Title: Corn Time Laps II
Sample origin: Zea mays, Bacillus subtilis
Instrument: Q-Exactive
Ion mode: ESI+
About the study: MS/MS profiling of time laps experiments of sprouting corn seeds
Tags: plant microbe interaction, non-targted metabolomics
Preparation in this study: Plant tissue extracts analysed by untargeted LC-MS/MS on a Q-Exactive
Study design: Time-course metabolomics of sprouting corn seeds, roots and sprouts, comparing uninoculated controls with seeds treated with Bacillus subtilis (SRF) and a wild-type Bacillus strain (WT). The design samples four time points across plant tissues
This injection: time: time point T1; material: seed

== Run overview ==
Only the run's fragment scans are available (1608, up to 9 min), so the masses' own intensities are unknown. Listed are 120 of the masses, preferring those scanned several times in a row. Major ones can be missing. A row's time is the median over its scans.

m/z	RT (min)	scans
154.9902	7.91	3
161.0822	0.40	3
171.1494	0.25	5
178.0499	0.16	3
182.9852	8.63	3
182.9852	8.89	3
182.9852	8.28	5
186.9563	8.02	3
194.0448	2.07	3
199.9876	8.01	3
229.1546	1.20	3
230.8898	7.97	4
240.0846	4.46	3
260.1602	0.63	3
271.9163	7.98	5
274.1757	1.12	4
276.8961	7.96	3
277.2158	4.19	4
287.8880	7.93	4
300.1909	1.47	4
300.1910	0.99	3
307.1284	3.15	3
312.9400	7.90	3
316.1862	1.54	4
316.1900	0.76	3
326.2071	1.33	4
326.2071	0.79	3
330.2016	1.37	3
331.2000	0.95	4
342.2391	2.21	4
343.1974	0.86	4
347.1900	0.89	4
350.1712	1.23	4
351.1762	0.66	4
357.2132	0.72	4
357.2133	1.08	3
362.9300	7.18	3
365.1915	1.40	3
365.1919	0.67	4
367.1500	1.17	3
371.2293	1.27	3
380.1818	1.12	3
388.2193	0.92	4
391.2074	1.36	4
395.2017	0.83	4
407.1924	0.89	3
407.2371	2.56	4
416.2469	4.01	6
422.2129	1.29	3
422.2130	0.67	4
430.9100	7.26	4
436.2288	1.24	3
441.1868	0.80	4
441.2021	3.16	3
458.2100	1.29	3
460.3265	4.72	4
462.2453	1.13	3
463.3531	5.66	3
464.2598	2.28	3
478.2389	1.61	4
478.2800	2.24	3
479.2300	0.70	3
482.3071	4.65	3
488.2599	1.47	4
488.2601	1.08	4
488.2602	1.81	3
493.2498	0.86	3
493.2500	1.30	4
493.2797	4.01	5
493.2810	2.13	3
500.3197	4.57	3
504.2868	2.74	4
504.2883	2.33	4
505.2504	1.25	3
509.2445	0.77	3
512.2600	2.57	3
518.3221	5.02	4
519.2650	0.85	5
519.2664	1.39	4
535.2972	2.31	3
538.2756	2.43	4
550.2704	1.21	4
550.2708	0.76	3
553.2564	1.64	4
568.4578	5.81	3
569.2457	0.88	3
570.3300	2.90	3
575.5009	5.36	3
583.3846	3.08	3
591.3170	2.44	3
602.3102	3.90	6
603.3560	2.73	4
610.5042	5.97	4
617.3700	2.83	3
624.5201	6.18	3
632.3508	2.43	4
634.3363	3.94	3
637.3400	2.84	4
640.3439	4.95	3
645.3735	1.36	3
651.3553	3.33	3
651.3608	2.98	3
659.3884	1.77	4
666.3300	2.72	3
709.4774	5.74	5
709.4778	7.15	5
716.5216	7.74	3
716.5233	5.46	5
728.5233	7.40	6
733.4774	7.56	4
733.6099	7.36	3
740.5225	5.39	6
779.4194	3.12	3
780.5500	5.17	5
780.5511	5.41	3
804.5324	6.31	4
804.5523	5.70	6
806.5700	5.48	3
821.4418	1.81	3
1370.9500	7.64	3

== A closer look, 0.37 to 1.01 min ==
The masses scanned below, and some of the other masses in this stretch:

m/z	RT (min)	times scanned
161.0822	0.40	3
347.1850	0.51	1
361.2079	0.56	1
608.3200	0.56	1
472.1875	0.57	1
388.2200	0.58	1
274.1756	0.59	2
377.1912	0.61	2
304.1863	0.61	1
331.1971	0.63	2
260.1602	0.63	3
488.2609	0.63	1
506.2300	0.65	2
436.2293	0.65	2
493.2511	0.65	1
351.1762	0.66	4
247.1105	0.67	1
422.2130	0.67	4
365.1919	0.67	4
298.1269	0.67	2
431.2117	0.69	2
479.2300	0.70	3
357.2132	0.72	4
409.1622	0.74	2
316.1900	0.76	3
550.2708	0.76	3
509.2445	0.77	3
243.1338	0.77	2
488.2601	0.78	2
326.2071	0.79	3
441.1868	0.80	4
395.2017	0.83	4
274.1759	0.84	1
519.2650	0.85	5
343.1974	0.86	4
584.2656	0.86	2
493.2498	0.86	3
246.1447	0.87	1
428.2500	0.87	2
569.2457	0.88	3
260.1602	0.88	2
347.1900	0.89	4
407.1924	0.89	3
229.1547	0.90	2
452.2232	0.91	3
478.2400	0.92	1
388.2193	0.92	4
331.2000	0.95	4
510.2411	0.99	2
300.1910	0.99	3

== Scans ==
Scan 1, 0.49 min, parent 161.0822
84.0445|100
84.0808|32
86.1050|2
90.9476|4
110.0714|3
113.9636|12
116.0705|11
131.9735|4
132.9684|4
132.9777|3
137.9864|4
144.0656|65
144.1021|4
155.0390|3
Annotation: Ion formula probably C8H9N4+. This scan alone may not settle the call. Much of the strong signal is not assigned to this ion.

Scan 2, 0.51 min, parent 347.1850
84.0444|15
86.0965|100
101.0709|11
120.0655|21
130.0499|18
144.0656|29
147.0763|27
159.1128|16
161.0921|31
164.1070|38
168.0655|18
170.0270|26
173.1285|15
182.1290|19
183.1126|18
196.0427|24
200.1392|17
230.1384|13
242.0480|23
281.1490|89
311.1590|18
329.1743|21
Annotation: Precursor loses H2O to 329.1743. Fragments with one fitting formula: 147.0763 C5H11N2O3+, 144.0656 C6H10NO3+, 130.0499 C5H8NO3+, 120.0655 C4H10NO3+, 101.0709 C4H9N2O+, 86.0965 C5H12N+, 84.0444 C4H6NO+. Possible markers: 86.0965 (leucine or isoleucine immonium), 84.0444 (glutamate or glutamine fragment). No formula scored well. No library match.

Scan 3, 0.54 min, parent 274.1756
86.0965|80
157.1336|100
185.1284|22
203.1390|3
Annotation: C12H24N3O4+; most likely C12H23N3O4 as [M+H]+. No structure assigned. Estimated probability 0.99. Likely class: Polypeptides.
Possible structures for C12H23N3O4 [M+H]+ (probability):
- Ile-Ala-Ala, CCC(C)C(N)C(=O)NC(C)C(=O)NC(C)C(=O)O: 0.13
- Leu-Ala-Ala, CC(C)CC(N)C(=O)NC(C)C(=O)NC(C)C(=O)O: 0.07
- Ala-Ile-Ala, CCC(C)C(NC(=O)C(C)N)C(=O)NC(C)C(=O)O: 0.05
- Ala-Leu-Ala, CC(C)CC(NC(=O)C(C)N)C(=O)NC(C)C(=O)O: 0.03
- none of these: 0.72
Annotated peaks:
- 86.0965: C5H12N+
- 157.1336: C8H17N2O+
- 185.1284: C9H17N2O2+ (loss of C3H7NO2)

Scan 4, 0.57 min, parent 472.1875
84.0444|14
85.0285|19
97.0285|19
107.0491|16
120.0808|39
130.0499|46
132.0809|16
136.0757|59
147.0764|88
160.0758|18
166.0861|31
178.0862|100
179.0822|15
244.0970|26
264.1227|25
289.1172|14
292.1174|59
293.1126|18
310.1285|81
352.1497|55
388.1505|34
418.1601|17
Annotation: Fragments with one fitting formula: 132.0809 C9H10N+, 130.0499 C5H8NO3+, 120.0808 C8H10N+, 85.0285 C4H5O2+, 84.0444 C4H6NO+. Possible markers: 120.0808 (phenylalanine immonium). No formula scored well. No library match.

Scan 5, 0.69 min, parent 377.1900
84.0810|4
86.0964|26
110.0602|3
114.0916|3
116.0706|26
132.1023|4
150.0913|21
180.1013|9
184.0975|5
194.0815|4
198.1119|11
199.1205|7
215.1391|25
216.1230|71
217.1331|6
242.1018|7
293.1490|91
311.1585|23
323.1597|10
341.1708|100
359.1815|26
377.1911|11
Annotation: C16H29N2O8+; most likely C16H28N2O8 as [M+H]+. No structure assigned. Estimated probability 0.89. Likely class: Carboxylic acids and derivatives.
Possible structures for C16H28N2O8 [M+H]+ (probability):
- CC(C)C(NCC(=O)C(O)C(O)C(O)CO)C(=O)N1CCCC1C(=O)O (in silico): 0.09
- CC(C)C(NCC1(O)OC(CO)C(O)C1O)C(=O)N1CCCC1C(=O)O (in silico): 0.05
- none of these: 0.86
Annotated peaks:
- 86.0964: C5H12N+
- 116.0706: C5H10NO2+
- 150.0913: C9H12NO+
- 180.1013: C10H14NO2+
- 184.0975: C9H14NO3+
- 198.1119: C10H16NO3+
- 215.1391: C10H19N2O3+
- 216.1230: C10H18NO4+
- 217.1331: C13H17N2O+
- 242.1018: C11H16NO5+
- 293.1490: C15H21N2O4+
- 311.1585: C15H23N2O5+
- 323.1597: C16H23N2O5+ (loss of 3 H2O)
- 341.1708: C16H25N2O6+ (loss of 2 H2O)
- 359.1815: C16H27N2O7+ (loss of H2O)
- 377.1911: precursor

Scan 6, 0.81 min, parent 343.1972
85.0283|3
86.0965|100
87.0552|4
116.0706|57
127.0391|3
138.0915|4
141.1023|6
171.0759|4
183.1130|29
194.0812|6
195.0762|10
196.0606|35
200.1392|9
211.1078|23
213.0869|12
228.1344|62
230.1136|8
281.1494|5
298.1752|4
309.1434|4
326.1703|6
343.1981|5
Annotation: Tentatively Leu-Asn-Pro, CC(C)CC(N)C(=O)NC(CC(N)=O)C(=O)N1CCCC1C(=O)O or a related isomer (C15H26N4O5, [M+H]+). Estimated probability 0.54. Likely class: Polypeptides.
Annotated peaks:
- 86.0965: C5H12N+
- 87.0552: C3H7N2O+
- 116.0706: C5H10NO2+
- 141.1023: C7H13N2O+
- 171.0759: C7H11N2O3+
- 183.1130: C9H15N2O2+
- 194.0812: C10H12NO3+
- 195.0762: C9H11N2O3+
- 196.0606: C9H10NO4+
- 200.1392: C9H18N3O2+
- 211.1078: C10H15N2O3+
- 213.0869: C9H13N2O4+
- 228.1344: C10H18N3O3+
- 230.1136: C9H16N3O4+
- 281.1494: C14H21N2O4+ (loss of CH6N2O)
- 326.1703: C15H24N3O5+ (loss of NH3)
- 343.1981: precursor

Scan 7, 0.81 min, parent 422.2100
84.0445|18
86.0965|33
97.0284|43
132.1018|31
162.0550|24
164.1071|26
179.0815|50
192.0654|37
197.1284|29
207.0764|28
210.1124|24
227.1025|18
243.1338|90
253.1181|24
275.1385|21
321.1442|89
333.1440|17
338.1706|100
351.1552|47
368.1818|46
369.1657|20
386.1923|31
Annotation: Ion formula probably C17H32N3O9+. This scan alone may not settle the call. Estimated probability 0.60.
Annotated peaks:
- 84.0445: C4H6NO+
- 86.0965: C5H12N+
- 97.0284: C5H5O2+
- 132.1018: C6H14NO2+
- 162.0550: C9H8NO2+
- 164.1071: C10H14NO+
- 179.0815: C9H11N2O2+
- 192.0654: C10H10NO3+
- 197.1284: C10H17N2O2+
- 207.0764: C10H11N2O3+
- 210.1124: C11H16NO3+
- 227.1025: C10H15N2O4+
- 243.1338: C11H19N2O4+
- 275.1385: C15H19N2O3+
- 321.1442: C16H21N2O5+
- 333.1440: C17H21N2O5+
- 338.1706: C16H24N3O5+
- 351.1552: C17H23N2O6+
- 368.1818: C17H26N3O6+ (loss of 3 H2O)
- 369.1657: C17H25N2O7+ (loss of 2 H2O + NH3)
- 386.1923: C17H28N3O7+ (loss of 2 H2O)

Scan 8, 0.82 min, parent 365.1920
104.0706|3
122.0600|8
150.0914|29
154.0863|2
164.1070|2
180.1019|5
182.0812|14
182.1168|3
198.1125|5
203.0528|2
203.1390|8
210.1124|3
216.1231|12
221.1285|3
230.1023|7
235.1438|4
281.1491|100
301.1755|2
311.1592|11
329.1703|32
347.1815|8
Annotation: C15H29N2O8+; most likely C15H28N2O8 as [M+H]+. No structure assigned. Estimated probability 0.96.
Annotated peaks:
- 122.0600: C7H8NO+
- 150.0914: C9H12NO+
- 180.1019: C10H14NO2+
- 182.0812: C9H12NO3+
- 198.1125: C10H16NO3+
- 203.1390: C9H19N2O3+
- 216.1231: C10H18NO4+
- 230.1023: C10H16NO5+
- 235.1438: C13H19N2O2+
- 281.1491: C14H21N2O4+
- 311.1592: C15H23N2O5+ (loss of 3 H2O)
- 329.1703: C15H25N2O6+ (loss of 2 H2O)
- 347.1815: C15H27N2O7+ (loss of H2O)

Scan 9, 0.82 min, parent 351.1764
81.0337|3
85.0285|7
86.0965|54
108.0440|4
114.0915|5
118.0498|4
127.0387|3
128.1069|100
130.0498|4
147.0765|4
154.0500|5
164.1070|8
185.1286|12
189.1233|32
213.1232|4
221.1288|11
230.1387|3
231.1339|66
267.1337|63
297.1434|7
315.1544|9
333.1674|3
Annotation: C14H27N2O8+; most likely C14H26N2O8 as [M+H]+. No structure assigned. Estimated probability 0.96.
Annotated peaks:
- 85.0285: C4H5O2+
- 86.0965: C5H12N+
- 108.0440: C6H6NO+
- 114.0915: C6H12NO+
- 128.1069: C7H14NO+
- 154.0500: C7H8NO3+
- 164.1070: C10H14NO+
- 185.1286: C9H17N2O2+
- 189.1233: C8H17N2O3+
- 213.1232: C10H17N2O3+
- 221.1288: C12H17N2O2+
- 231.1339: C10H19N2O4+
- 267.1337: C13H19N2O4+
- 297.1434: C14H21N2O5+ (loss of 3 H2O)
- 315.1544: C14H23N2O6+ (loss of 2 H2O)

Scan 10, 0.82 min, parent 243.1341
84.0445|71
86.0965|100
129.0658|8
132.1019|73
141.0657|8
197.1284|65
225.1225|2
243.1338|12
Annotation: Ion formula C11H19N2O4+; adduct and structure open. Estimated probability 1.00. Likely class: Carboxylic acids and derivatives.
Annotated peaks:
- 84.0445: C4H6NO+
- 86.0965: C5H12N+
- 129.0658: C5H9N2O2+
- 132.1019: C6H14NO2+
- 141.0657: C6H9N2O2+
- 197.1284: C10H17N2O2+ (loss of CH2O2)
- 243.1338: precursor

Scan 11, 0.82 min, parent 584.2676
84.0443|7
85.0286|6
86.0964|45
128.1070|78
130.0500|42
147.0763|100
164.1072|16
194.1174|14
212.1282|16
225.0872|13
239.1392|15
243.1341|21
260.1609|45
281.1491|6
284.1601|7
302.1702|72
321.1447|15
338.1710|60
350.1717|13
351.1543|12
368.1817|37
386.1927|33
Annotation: Precursor loses C12H20O10 to 260.1609. Fragments with one fitting formula: 147.0763 C5H11N2O3+, 130.0500 C5H8NO3+, 86.0964 C5H12N+, 85.0286 C4H5O2+, 84.0443 C4H6NO+. Possible markers: 86.0964 (leucine or isoleucine immonium). No formula scored well. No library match.

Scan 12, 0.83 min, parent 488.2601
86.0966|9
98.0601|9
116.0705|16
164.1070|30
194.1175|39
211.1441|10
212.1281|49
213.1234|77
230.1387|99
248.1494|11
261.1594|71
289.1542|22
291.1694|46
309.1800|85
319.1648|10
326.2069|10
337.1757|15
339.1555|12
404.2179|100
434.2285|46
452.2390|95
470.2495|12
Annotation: C22H38N3O9+; most likely C22H37N3O9 as [M+H]+. No structure assigned. Estimated probability 0.85.
Possible structures for C22H37N3O9 [M+H]+ (probability):
- CC(C)CC(NCC(=O)C(O)C(O)C(O)CO)C(=O)N1CCCC1C(=O)N1CCCC1C(=O)O (in silico): 0.09
- CCC(C)C(NCC(=O)C(O)C(O)C(O)CO)C(=O)N1CCCC1C(=O)N1CCCC1C(=O)O (in silico): 0.05
- none of these: 0.86
Annotated peaks:
- 86.0966: C5H12N+
- 98.0601: C5H8NO+
- 116.0705: C5H10NO2+
- 164.1070: C10H14NO+
- 194.1175: C11H16NO2+
- 211.1441: C11H19N2O2+
- 212.1281: C11H18NO3+
- 213.1234: C10H17N2O3+
- 230.1387: C11H20NO4+
- 248.1494: C11H22NO5+
- 261.1594: C15H21N2O2+
- 291.1694: C16H23N2O3+
- 309.1800: C16H25N2O4+
- 326.2069: C16H28N3O4+
- 337.1757: C17H25N2O5+
- 339.1555: C16H23N2O6+
- 404.2179: C21H30N3O5+
- 434.2285: C22H32N3O6+ (loss of 3 H2O)
- 452.2390: C22H34N3O7+ (loss of 2 H2O)
- 470.2495: C22H36N3O8+ (loss of H2O)

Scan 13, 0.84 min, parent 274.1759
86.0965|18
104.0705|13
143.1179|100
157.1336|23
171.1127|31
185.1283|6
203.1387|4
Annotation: C12H24N3O4+; most likely C12H23N3O4 as [M+H]+. No structure assigned. Estimated probability 0.97.
Annotated peaks:
- 86.0965: C5H12N+
- 104.0705: C4H10NO2+
- 143.1179: C7H15N2O+
- 157.1336: C8H17N2O+
- 171.1127: C8H15N2O2+
- 185.1283: C9H17N2O2+ (loss of C3H7NO2)
- 203.1387: C9H19N2O3+ (loss of C3H5NO)

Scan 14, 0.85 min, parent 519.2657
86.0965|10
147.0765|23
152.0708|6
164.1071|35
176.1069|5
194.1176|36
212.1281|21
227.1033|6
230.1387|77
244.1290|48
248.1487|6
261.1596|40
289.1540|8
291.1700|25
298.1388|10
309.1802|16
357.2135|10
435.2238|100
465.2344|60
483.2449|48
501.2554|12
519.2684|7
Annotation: C22H39N4O10+; most likely C22H38N4O10 as [M+H]+. No structure assigned. Estimated probability 0.94. Likely class: Carboxylic acids and derivatives.
Annotated peaks:
- 86.0965: C5H12N+
- 147.0765: C5H11N2O3+
- 152.0708: C8H10NO2+
- 164.1071: C10H14NO+
- 176.1069: C11H14NO+
- 194.1176: C11H16NO2+
- 212.1281: C11H18NO3+
- 227.1033: C10H15N2O4+
- 230.1387: C11H20NO4+
- 244.1290: C10H18N3O4+
- 248.1487: C11H22NO5+
- 261.1596: C15H21N2O2+
- 291.1700: C16H23N2O3+
- 298.1388: C13H20N3O5+
- 309.1802: C16H25N2O4+
- 357.2135: C16H29N4O5+
- 465.2344: C22H33N4O7+ (loss of 3 H2O)
- 483.2449: C22H35N4O8+ (loss of 2 H2O)
- 501.2554: C22H37N4O9+ (loss of H2O)
- 519.2684: precursor

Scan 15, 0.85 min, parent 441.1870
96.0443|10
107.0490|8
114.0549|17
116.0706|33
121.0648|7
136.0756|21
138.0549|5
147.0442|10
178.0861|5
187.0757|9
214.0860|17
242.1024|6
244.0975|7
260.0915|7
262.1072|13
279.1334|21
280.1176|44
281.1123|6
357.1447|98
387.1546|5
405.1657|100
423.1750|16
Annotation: C20H29N2O9+; most likely C20H28N2O9 as [M+H]+. No structure assigned. Estimated probability 0.81.
Possible structures for C20H28N2O9 [M+H]+ (probability):
- O=C(CNC(Cc1ccc(O)cc1)C(=O)N1CCCC1C(=O)O)C(O)C(O)C(O)CO (in silico): 0.09
- O=C(O)C1CCCN1C(=O)C(Cc1ccc(O)cc1)NCC1(O)OC(CO)C(O)C1O (in silico): 0.05
- none of these: 0.86
Annotated peaks:
- 96.0443: C5H6NO+
- 107.0490: C7H7O+
- 114.0549: C5H8NO2+
- 116.0706: C5H10NO2+
- 121.0648: C8H9O+
- 136.0756: C8H10NO+
- 138.0549: C7H8NO2+
- 147.0442: C9H7O2+
- 178.0861: C10H12NO2+
- 187.0757: C12H11O2+
- 214.0860: C13H12NO2+
- 242.1024: C11H16NO5+
- 244.0975: C14H14NO3+
- 260.0915: C14H14NO4+
- 262.1072: C14H16NO4+
- 279.1334: C14H19N2O4+
- 280.1176: C14H18NO5+
- 281.1123: C13H17N2O5+
- 357.1447: C19H21N2O5+
- 387.1546: C20H23N2O6+ (loss of 3 H2O)
- 405.1657: C20H25N2O7+ (loss of 2 H2O)
- 423.1750: C20H27N2O8+ (loss of H2O)

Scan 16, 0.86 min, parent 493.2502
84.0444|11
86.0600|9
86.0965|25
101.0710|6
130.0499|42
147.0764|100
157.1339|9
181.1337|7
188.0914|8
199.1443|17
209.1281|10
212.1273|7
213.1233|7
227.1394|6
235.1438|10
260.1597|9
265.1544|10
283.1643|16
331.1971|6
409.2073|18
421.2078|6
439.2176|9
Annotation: C20H37N4O10+; most likely C20H36N4O10 as [M+H]+. No structure assigned. Estimated probability 0.88. Likely class: Carboxylic acids and derivatives.
Possible structures for C20H36N4O10 [M+H]+ (probability):
- CC(C)CC(NC(=O)C(C)NCC(=O)C(O)C(O)C(O)CO)C(=O)NC(CCC(N)=O)C(=O)O (in silico): 0.07
- CCC(C)C(NC(=O)C(C)NCC(=O)C(O)C(O)C(O)CO)C(=O)NC(CCC(N)=O)C(=O)O (in silico): 0.04
- none of these: 0.89
Annotated peaks:
- 84.0444: C4H6NO+
- 86.0600: C4H8NO+
- 86.0965: C5H12N+
- 101.0710: C4H9N2O+
- 130.0499: C5H8NO3+
- 147.0764: C5H11N2O3+
- 157.1339: C8H17N2O+
- 181.1337: C10H17N2O+
- 188.0914: C8H14NO4+
- 199.1443: C10H19N2O2+
- 209.1281: C11H17N2O2+
- 212.1273: C11H18NO3+
- 213.1233: C10H17N2O3+
- 227.1394: C11H19N2O3+
- 235.1438: C13H19N2O2+
- 260.1597: C11H22N3O4+
- 265.1544: C14H21N2O3+
- 283.1643: C14H23N2O4+
- 331.1971: C14H27N4O5+
- 439.2176: C20H31N4O7+ (loss of 3 H2O)

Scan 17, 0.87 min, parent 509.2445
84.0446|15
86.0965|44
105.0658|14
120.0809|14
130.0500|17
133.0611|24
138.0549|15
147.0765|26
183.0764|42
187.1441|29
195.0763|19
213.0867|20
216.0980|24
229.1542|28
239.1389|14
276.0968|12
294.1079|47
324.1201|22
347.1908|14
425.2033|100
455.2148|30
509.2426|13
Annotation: Ion formula probably C20H37N4O11+. This scan alone may not settle the call. Estimated probability 0.68.
Annotated peaks:
- 84.0446: C4H6NO+
- 86.0965: C5H12N+
- 105.0658: C3H9N2O2+
- 120.0809: C8H10N+
- 130.0500: C5H8NO3+
- 133.0611: C4H9N2O3+
- 138.0549: C7H8NO2+
- 147.0765: C5H11N2O3+
- 183.0764: C8H11N2O3+
- 187.1441: C9H19N2O2+
- 195.0763: C9H11N2O3+
- 213.0867: C9H13N2O4+
- 216.0980: C8H14N3O4+
- 229.1542: C11H21N2O3+
- 239.1389: C12H19N2O3+
- 276.0968: C13H14N3O4+
- 347.1908: C14H27N4O6+
- 455.2148: C20H31N4O8+ (loss of 3 H2O)
- 509.2426: precursor

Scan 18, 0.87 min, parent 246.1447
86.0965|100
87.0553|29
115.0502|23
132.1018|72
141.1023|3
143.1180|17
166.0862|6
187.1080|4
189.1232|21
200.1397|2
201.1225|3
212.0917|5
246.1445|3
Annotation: Tentatively Gly-Gly-Leu, CC(C)CC(NC(=O)CNC(=O)CN)C(=O)O or a related isomer (C10H19N3O4, [M+H]+). Estimated probability 0.61. Likely class: Carboxylic acids and derivatives.
Annotated peaks:
- 86.0965: C5H12N+
- 87.0553: C3H7N2O+
- 115.0502: C4H7N2O2+
- 132.1018: C6H14NO2+
- 143.1180: C7H15N2O+
- 166.0862: C9H12NO2+
- 189.1232: C8H17N2O3+ (loss of C2H3NO)
- 246.1445: precursor

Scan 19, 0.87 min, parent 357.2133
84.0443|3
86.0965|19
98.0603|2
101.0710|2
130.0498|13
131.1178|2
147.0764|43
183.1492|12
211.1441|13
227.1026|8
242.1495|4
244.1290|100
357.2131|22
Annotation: Tentatively Ile-Pro-Gln, CCC(C)C(N)C(=O)N1CCCC1C(=O)NC(CCC(N)=O)C(=O)O or a related isomer (C16H28N4O5, [M+H]+). Estimated probability 0.51.
Possible structures for C16H28N4O5 [M+H]+ (probability):
- Ile-Pro-Gln, CCC(C)C(N)C(=O)N1CCCC1C(=O)NC(CCC(N)=O)C(=O)O: 0.12
- Leu-Pro-Gln, CC(C)CC(N)C(=O)N1CCCC1C(=O)NC(CCC(N)=O)C(=O)O: 0.12
- none of these: 0.76
Annotated peaks:
- 86.0965: C5H12N+
- 130.0498: C5H8NO3+
- 147.0764: C5H11N2O3+
- 183.1492: C10H19N2O+
- 211.1441: C11H19N2O2+
- 227.1026: C10H15N2O4+
- 244.1290: C10H18N3O4+
- 357.2131: precursor

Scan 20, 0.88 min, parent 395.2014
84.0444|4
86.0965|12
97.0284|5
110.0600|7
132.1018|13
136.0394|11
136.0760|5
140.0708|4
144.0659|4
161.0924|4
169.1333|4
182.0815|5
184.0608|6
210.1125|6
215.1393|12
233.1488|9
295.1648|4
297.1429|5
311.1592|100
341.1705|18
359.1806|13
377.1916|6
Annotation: C16H31N2O9+; most likely C16H30N2O9 as [M+H]+. No structure assigned. Estimated probability 0.87. Likely class: Carboxylic acids and derivatives.
Annotated peaks:
- 84.0444: C4H6NO+
- 86.0965: C5H12N+
- 97.0284: C5H5O2+
- 110.0600: C6H8NO+
- 132.1018: C6H14NO2+
- 136.0394: C7H6NO2+
- 136.0760: C8H10NO+
- 144.0659: C6H10NO3+
- 161.0924: C6H13N2O3+
- 169.1333: C9H17N2O+
- 182.0815: C9H12NO3+
- 184.0608: C8H10NO4+
- 210.1125: C11H16NO3+
- 215.1393: C10H19N2O3+
- 233.1488: C10H21N2O4+
- 295.1648: C15H23N2O4+
- 297.1429: C14H21N2O5+
- 311.1592: C15H23N2O5+
- 341.1705: C16H25N2O6+ (loss of 3 H2O)
- 359.1806: C16H27N2O7+ (loss of 2 H2O)
- 377.1916: C16H29N2O8+ (loss of H2O)

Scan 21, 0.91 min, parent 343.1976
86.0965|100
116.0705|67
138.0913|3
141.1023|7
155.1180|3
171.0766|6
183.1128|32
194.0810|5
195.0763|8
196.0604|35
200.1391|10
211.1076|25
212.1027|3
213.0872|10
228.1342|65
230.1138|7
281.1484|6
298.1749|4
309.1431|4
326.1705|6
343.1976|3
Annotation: Tentatively Leu-Asn-Pro, CC(C)CC(N)C(=O)NC(CC(N)=O)C(=O)N1CCCC1C(=O)O or a related isomer (C15H26N4O5, [M+H]+). Estimated probability 0.54. Likely class: Polypeptides.
Annotated peaks:
- 86.0965: C5H12N+
- 116.0705: C5H10NO2+
- 141.1023: C7H13N2O+
- 171.0766: C7H11N2O3+
- 183.1128: C9H15N2O2+
- 194.0810: C10H12NO3+
- 195.0763: C9H11N2O3+
- 196.0604: C9H10NO4+
- 200.1391: C9H18N3O2+
- 211.1076: C10H15N2O3+
- 213.0872: C9H13N2O4+
- 228.1342: C10H18N3O3+
- 230.1138: C9H16N3O4+
- 281.1484: C14H21N2O4+ (loss of CH6N2O)
- 326.1705: C15H24N3O5+ (loss of NH3)
- 343.1976: precursor

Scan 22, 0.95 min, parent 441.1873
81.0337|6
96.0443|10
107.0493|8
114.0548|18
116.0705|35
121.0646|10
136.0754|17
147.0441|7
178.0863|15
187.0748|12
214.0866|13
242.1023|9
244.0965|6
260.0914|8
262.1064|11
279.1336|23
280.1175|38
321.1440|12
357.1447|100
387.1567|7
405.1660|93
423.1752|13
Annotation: C20H29N2O9+; most likely C20H28N2O9 as [M+H]+. No structure assigned. Estimated probability 0.81.
Possible structures for C20H28N2O9 [M+H]+ (probability):
- O=C(CNC(Cc1ccc(O)cc1)C(=O)N1CCCC1C(=O)O)C(O)C(O)C(O)CO (in silico): 0.09
- O=C(O)C1CCCN1C(=O)C(Cc1ccc(O)cc1)NCC1(O)OC(CO)C(O)C1O (in silico): 0.05
- none of these: 0.86
Annotated peaks:
- 81.0337: C5H5O+
- 96.0443: C5H6NO+
- 107.0493: C7H7O+
- 114.0548: C5H8NO2+
- 116.0705: C5H10NO2+
- 121.0646: C8H9O+
- 136.0754: C8H10NO+
- 147.0441: C9H7O2+
- 178.0863: C10H12NO2+
- 187.0748: C12H11O2+
- 214.0866: C13H12NO2+
- 242.1023: C11H16NO5+
- 244.0965: C14H14NO3+
- 260.0914: C14H14NO4+
- 262.1064: C14H16NO4+
- 279.1336: C14H19N2O4+
- 280.1175: C14H18NO5+
- 321.1440: C16H21N2O5+
- 357.1447: C19H21N2O5+
- 387.1567: C20H23N2O6+ (loss of 3 H2O)
- 405.1660: C20H25N2O7+ (loss of 2 H2O)
- 423.1752: C20H27N2O8+ (loss of H2O)

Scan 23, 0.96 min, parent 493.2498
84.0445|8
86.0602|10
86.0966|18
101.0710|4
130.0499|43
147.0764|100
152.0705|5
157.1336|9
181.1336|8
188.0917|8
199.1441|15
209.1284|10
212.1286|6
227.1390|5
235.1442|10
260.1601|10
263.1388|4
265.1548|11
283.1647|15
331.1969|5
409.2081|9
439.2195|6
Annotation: C20H37N4O10+; most likely C20H36N4O10 as [M+H]+. No structure assigned. Estimated probability 0.88. Likely class: Carboxylic acids and derivatives.
Possible structures for C20H36N4O10 [M+H]+ (probability):
- CC(C)CC(NC(=O)C(C)NCC(=O)C(O)C(O)C(O)CO)C(=O)NC(CCC(N)=O)C(=O)O (in silico): 0.07
- CCC(C)C(NC(=O)C(C)NCC(=O)C(O)C(O)C(O)CO)C(=O)NC(CCC(N)=O)C(=O)O (in silico): 0.04
- none of these: 0.89
Annotated peaks:
- 84.0445: C4H6NO+
- 86.0602: C4H8NO+
- 86.0966: C5H12N+
- 101.0710: C4H9N2O+
- 130.0499: C5H8NO3+
- 147.0764: C5H11N2O3+
- 152.0705: C8H10NO2+
- 157.1336: C8H17N2O+
- 181.1336: C10H17N2O+
- 188.0917: C8H14NO4+
- 199.1441: C10H19N2O2+
- 209.1284: C11H17N2O2+
- 212.1286: C11H18NO3+
- 227.1390: C11H19N2O3+
- 235.1442: C13H19N2O2+
- 260.1601: C11H22N3O4+
- 263.1388: C14H19N2O3+
- 265.1548: C14H21N2O3+
- 283.1647: C14H23N2O4+
- 331.1969: C14H27N4O5+
- 439.2195: C20H31N4O7+ (loss of 3 H2O)

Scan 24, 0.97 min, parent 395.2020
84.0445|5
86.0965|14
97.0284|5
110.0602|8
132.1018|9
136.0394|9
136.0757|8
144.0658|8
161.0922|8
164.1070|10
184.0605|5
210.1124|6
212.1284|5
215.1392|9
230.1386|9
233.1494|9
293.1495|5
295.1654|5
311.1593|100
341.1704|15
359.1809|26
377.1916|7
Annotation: C16H31N2O9+; most likely C16H30N2O9 as [M+H]+. No structure assigned. Estimated probability 0.85. Likely class: Carboxylic acids and derivatives.
Annotated peaks:
- 84.0445: C4H6NO+
- 86.0965: C5H12N+
- 97.0284: C5H5O2+
- 110.0602: C6H8NO+
- 132.1018: C6H14NO2+
- 136.0394: C7H6NO2+
- 136.0757: C8H10NO+
- 144.0658: C6H10NO3+
- 161.0922: C6H13N2O3+
- 164.1070: C10H14NO+
- 184.0605: C8H10NO4+
- 210.1124: C11H16NO3+
- 212.1284: C11H18NO3+
- 215.1392: C10H19N2O3+
- 230.1386: C11H20NO4+
- 233.1494: C10H21N2O4+
- 293.1495: C15H21N2O4+
- 295.1654: C15H23N2O4+
- 311.1593: C15H23N2O5+
- 341.1704: C16H25N2O6+ (loss of 3 H2O)
- 359.1809: C16H27N2O7+ (loss of 2 H2O)
- 377.1916: C16H29N2O8+ (loss of H2O)

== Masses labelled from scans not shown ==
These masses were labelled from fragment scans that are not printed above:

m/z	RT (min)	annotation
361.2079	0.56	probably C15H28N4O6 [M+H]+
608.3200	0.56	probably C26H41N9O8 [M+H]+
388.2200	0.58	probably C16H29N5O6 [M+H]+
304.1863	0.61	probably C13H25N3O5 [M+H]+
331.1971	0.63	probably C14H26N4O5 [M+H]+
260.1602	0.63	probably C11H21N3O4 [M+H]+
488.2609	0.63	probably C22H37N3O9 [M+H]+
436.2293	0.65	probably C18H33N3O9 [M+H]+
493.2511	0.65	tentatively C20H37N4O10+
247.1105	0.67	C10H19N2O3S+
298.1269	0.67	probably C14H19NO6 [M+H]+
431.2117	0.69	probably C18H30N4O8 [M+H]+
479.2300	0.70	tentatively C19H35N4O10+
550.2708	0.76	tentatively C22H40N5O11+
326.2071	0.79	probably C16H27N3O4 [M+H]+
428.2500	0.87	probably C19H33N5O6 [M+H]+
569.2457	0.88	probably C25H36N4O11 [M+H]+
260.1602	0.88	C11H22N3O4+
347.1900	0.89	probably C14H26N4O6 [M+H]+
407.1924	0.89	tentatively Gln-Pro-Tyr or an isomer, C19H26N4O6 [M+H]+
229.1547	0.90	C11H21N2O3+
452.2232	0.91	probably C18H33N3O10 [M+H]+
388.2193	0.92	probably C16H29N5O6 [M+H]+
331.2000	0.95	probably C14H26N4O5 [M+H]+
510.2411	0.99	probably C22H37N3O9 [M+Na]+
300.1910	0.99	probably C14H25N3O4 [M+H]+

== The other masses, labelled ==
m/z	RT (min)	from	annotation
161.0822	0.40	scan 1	tentatively C8H9N4+ (the spectrum may be mixed)
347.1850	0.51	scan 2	unlabelled
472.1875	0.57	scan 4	unlabelled
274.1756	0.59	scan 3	probably C12H23N3O4 [M+H]+
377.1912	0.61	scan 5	probably C16H28N2O8 [M+H]+
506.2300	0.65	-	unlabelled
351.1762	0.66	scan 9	probably C14H26N2O8 [M+H]+
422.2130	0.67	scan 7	tentatively C17H32N3O9+
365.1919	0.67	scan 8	probably C15H28N2O8 [M+H]+
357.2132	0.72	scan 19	tentatively Ile-Pro-Gln or an isomer, C16H28N4O5 [M+H]+
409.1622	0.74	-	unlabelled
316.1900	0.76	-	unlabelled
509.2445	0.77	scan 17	tentatively C20H37N4O11+
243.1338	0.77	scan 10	C11H19N2O4+
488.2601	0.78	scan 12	probably C22H37N3O9 [M+H]+
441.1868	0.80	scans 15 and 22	probably C20H28N2O9 [M+H]+
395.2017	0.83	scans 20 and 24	probably C16H30N2O9 [M+H]+
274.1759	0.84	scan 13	probably C12H23N3O4 [M+H]+
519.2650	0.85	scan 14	probably C22H38N4O10 [M+H]+
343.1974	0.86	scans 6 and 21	tentatively Leu-Asn-Pro or an isomer, C15H26N4O5 [M+H]+
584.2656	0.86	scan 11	unlabelled
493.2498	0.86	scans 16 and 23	probably C20H36N4O10 [M+H]+
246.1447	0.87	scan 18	tentatively Gly-Gly-Leu or an isomer, C10H19N3O4 [M+H]+
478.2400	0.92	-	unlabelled